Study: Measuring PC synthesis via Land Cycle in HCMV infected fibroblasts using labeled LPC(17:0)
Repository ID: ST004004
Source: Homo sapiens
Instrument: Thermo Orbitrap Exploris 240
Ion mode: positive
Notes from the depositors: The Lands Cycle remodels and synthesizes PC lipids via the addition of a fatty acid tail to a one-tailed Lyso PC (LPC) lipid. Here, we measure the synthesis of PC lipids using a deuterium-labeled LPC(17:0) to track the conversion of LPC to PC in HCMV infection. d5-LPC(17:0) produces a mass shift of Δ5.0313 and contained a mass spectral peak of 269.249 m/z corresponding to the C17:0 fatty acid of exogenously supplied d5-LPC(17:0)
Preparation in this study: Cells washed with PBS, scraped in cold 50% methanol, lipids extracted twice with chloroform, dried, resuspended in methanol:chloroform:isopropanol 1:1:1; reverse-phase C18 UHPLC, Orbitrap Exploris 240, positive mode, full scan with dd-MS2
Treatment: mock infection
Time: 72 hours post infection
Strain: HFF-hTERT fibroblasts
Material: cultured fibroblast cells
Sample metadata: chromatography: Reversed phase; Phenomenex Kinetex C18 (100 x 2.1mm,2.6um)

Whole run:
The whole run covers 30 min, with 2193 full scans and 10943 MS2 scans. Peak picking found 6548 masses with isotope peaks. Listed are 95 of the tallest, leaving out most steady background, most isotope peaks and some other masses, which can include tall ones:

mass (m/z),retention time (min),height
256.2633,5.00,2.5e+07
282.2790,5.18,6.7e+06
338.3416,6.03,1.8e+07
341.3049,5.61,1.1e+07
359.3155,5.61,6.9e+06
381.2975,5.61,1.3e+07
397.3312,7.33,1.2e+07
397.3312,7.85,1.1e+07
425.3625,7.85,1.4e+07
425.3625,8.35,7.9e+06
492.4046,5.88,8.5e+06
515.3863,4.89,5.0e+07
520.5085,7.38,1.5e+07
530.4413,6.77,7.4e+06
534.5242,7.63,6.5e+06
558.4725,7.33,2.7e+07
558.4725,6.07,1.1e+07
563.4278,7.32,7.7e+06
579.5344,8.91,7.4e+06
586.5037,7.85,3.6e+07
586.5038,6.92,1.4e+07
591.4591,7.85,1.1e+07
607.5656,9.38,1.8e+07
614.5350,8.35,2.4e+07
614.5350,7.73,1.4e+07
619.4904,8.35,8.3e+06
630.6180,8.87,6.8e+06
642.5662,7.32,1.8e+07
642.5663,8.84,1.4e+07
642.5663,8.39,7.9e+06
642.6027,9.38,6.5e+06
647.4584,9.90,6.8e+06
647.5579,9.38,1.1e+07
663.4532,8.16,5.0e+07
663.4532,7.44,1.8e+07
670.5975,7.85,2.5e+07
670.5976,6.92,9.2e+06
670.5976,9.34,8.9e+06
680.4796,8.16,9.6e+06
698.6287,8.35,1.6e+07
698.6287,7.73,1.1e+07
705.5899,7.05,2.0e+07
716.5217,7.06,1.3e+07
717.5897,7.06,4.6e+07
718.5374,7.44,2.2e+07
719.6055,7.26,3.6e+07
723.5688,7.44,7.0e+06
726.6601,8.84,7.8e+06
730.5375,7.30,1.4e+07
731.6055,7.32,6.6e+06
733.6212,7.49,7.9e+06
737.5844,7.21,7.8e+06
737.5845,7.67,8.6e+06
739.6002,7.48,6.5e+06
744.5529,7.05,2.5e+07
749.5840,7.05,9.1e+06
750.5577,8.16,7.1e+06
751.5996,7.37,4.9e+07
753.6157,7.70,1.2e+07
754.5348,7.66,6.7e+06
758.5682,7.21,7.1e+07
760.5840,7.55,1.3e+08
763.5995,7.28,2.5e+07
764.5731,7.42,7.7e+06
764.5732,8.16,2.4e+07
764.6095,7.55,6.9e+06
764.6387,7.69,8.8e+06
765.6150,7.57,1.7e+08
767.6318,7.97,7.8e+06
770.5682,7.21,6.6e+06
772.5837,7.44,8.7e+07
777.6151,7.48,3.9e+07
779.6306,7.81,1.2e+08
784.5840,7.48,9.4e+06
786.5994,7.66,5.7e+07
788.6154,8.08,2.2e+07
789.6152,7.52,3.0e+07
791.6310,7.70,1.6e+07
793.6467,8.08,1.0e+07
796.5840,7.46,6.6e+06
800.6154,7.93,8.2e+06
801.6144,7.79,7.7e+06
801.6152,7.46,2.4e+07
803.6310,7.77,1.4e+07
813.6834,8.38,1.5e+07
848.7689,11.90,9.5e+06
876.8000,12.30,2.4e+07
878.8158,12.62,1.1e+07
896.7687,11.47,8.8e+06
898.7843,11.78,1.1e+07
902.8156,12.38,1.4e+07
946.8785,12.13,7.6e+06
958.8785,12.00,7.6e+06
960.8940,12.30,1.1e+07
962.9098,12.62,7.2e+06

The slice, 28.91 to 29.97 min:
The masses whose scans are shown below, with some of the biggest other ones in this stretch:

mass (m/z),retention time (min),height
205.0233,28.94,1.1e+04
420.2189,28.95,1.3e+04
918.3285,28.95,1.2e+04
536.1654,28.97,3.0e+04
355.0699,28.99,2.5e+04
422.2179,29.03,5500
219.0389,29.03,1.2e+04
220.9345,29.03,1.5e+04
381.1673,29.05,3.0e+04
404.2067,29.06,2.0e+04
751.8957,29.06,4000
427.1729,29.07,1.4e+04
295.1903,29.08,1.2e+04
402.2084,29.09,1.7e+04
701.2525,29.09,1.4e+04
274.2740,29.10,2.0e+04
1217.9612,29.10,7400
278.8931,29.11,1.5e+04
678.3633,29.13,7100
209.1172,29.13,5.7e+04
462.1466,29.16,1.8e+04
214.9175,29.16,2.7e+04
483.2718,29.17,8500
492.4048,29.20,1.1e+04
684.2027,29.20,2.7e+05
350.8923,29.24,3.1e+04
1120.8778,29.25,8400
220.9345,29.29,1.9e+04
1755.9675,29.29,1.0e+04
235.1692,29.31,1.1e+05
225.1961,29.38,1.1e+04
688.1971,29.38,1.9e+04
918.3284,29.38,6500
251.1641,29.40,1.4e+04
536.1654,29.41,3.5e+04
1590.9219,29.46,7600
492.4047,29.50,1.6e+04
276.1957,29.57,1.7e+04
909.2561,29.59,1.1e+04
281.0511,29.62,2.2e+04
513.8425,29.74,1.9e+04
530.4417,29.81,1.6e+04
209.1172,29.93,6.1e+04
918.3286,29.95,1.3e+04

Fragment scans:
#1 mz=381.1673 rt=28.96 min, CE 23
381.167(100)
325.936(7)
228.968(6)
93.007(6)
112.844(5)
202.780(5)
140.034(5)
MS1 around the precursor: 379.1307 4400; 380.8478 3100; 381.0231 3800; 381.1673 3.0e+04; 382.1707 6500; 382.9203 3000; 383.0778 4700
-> Ion formula probably C21H26NaO5+. Another ion of the same compound would help confirm this.

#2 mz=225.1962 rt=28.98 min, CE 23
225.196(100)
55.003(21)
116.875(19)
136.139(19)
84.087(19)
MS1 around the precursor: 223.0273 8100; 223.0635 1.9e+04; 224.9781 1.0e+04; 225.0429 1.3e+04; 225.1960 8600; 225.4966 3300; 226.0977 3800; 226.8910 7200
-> Ion formula probably C13H25N2O+. The spectrum may be mixed.

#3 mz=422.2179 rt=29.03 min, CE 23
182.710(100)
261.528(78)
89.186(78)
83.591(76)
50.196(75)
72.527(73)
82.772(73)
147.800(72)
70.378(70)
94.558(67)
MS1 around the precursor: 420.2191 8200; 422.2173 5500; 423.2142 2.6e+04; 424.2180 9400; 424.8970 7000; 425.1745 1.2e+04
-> Ion formula probably C22H32NO7+. This scan alone may not settle the call. Some main peaks are unassigned, so the spectrum may be mixed.

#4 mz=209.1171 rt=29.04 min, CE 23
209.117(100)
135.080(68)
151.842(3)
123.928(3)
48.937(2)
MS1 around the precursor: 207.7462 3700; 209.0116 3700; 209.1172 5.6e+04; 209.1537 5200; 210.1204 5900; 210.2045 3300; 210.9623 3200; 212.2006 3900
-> The ion is C12H17O3+. (p = 0.99).
Fragment ions: 209.117: C12H17O3+ precursor; 135.080: C9H11O+ loss of C3H6O2

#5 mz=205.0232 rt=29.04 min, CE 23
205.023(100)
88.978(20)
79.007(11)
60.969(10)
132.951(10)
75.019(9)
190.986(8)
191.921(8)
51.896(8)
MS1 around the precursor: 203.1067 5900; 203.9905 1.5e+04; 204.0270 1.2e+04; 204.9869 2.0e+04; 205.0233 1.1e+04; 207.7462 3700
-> Likely inorganic or metal-containing ion. (p = 0.65) The spectrum may be mixed.

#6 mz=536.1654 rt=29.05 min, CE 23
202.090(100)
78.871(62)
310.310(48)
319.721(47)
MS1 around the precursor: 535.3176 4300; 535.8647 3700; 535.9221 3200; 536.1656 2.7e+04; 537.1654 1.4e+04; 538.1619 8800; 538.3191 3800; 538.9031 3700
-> Likely siloxane background ion. This scan alone may not settle the call. (p = 0.93)

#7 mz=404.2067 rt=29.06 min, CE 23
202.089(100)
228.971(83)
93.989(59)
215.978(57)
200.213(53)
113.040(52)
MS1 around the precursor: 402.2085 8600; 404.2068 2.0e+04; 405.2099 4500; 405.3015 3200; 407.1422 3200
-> Ion formula probably C22H30NO6+. Another ion of the same compound would help confirm this. Some main peaks are unassigned, so the spectrum may be mixed.

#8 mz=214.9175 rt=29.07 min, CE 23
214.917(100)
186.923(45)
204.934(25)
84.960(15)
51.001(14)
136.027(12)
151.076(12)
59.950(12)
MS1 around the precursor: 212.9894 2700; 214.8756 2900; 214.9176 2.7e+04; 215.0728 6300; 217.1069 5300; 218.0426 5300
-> Likely inorganic or metal-containing ion. (p = 0.80)

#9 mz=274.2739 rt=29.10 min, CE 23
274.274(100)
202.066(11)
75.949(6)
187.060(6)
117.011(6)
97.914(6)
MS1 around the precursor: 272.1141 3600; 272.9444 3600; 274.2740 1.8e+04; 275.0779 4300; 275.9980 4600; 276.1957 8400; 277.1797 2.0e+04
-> Ion formula probably C16H36NO2+.

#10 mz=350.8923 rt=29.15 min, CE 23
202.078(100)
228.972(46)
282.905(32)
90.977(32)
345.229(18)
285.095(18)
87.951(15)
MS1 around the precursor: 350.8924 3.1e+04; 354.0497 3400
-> Likely inorganic or metal-containing ion. This scan alone may not settle the call. (p = 0.78)

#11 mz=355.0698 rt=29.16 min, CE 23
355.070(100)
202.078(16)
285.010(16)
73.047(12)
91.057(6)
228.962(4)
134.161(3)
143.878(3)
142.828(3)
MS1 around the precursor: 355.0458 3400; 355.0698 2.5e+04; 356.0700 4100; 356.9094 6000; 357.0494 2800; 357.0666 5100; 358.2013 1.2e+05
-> Likely siloxane background ion. (p = 0.95)

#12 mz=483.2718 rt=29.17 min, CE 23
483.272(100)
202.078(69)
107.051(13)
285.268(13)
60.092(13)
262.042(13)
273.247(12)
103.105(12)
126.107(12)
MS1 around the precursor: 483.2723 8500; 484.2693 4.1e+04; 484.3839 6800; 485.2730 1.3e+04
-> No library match. Candidate ion formulas, none certain: C22H44O9P+, score 0.10.

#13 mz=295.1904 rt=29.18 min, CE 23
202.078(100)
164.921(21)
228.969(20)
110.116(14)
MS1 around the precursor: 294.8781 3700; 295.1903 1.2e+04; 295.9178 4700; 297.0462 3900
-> Ion formula probably C17H27O4+. Some main peaks are unassigned, so the spectrum may be mixed.

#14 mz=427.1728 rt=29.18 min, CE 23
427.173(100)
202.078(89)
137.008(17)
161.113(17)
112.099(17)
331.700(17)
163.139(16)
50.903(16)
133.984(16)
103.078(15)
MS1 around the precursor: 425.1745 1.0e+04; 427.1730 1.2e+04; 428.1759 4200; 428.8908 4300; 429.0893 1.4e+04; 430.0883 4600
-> Ion formula probably C22H28NaO7+. Another ion of the same compound would help confirm this. (p = 0.70).
Fragment ions: 427.173: C22H28NaO7+ precursor; 202.078: C16H10+•; 137.008: C3H5O6+

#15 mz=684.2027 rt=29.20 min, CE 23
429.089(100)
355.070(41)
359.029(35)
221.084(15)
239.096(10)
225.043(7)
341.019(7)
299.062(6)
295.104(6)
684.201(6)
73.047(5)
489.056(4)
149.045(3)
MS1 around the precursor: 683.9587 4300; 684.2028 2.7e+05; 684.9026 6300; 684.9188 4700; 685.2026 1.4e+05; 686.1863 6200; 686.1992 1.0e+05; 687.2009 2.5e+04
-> Likely siloxane background ion. (p = 0.95)

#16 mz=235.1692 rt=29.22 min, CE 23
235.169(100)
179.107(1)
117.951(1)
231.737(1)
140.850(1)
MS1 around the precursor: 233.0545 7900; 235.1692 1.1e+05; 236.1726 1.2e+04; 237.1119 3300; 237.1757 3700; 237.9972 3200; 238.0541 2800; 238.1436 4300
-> Ion formula probably C15H23O2+.

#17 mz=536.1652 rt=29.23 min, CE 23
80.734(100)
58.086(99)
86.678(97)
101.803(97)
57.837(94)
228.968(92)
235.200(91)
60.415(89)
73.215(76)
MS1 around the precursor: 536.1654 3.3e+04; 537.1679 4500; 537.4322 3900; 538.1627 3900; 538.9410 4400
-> Likely siloxane background ion. This scan alone may not settle the call. (p = 0.93)

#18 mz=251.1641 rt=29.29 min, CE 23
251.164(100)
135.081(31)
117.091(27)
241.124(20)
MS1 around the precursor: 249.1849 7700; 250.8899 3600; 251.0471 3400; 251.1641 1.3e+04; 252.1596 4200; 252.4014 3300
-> The ion is C15H23O3+. (p = 0.99).
Fragment ions: 251.164: C15H23O3+ precursor; 135.081: C9H11O+; 117.091: C6H13O2+
Ranked candidates for C15H22O3 [M+H]+: 1-phenoxypropan-2-yl hexanoate, CCCCCC(=O)OC(C)COc1ccccc1: 10%; not listed: 90%

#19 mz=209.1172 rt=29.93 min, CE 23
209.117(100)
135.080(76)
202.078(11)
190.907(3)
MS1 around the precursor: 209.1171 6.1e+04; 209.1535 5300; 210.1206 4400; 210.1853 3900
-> The ion is C12H17O3+. (p = 0.95).
Fragment ions: 209.117: C12H17O3+ precursor; 135.080: C9H11O+ loss of C3H6O2

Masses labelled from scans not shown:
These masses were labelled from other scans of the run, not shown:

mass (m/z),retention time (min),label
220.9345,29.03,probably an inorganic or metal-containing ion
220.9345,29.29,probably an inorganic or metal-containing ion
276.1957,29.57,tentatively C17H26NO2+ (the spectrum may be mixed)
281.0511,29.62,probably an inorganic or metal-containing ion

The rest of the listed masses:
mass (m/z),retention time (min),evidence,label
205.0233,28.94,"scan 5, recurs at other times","probably an inorganic or metal-containing ion (perhaps background, or a peak's tail)"
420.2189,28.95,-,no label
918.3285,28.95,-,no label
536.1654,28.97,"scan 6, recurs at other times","probably a siloxane background ion (perhaps background, or a peak's tail)"
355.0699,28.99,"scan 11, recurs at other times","probably a siloxane background ion (perhaps background, or a peak's tail)"
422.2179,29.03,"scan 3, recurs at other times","tentatively C22H32NO7+ (the spectrum may be mixed) (perhaps background, or a peak's tail)"
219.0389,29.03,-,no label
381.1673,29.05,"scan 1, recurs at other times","tentatively C21H26NaO5+ (perhaps background, or a peak's tail)"
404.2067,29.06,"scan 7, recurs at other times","tentatively C22H30NO6+ (the spectrum may be mixed) (perhaps background, or a peak's tail)"
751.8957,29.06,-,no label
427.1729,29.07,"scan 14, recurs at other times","tentatively C22H28NaO7+ (perhaps background, or a peak's tail)"
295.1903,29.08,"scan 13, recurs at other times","tentatively C17H27O4+ (the spectrum may be mixed) (perhaps background, or a peak's tail)"
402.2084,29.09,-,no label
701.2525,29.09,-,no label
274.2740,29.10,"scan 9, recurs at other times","tentatively C16H36NO2+ (perhaps background, or a peak's tail)"
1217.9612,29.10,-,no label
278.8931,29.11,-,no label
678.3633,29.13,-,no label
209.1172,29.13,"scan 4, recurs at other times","C12H17O3+ (perhaps background, or a peak's tail)"
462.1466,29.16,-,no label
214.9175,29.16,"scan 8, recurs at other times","probably an inorganic or metal-containing ion (perhaps background, or a peak's tail)"
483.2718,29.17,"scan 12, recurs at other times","no label (perhaps background, or a peak's tail)"
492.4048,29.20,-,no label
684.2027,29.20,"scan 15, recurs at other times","probably a siloxane background ion (perhaps background, or a peak's tail)"
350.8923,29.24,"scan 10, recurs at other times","probably an inorganic or metal-containing ion (perhaps background, or a peak's tail)"
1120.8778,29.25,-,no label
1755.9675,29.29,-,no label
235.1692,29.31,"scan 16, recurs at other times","tentatively C15H23O2+ (perhaps background, or a peak's tail)"
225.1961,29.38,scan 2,tentatively C13H25N2O+ (the spectrum may be mixed)
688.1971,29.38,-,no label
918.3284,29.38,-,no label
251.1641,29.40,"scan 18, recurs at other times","C15H23O3+ (perhaps background, or a peak's tail)"
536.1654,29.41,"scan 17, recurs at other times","probably a siloxane background ion (perhaps background, or a peak's tail)"
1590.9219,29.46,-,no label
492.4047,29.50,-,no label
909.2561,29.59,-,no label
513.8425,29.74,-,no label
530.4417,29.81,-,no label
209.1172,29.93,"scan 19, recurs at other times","C12H17O3+ (perhaps background, or a peak's tail)"
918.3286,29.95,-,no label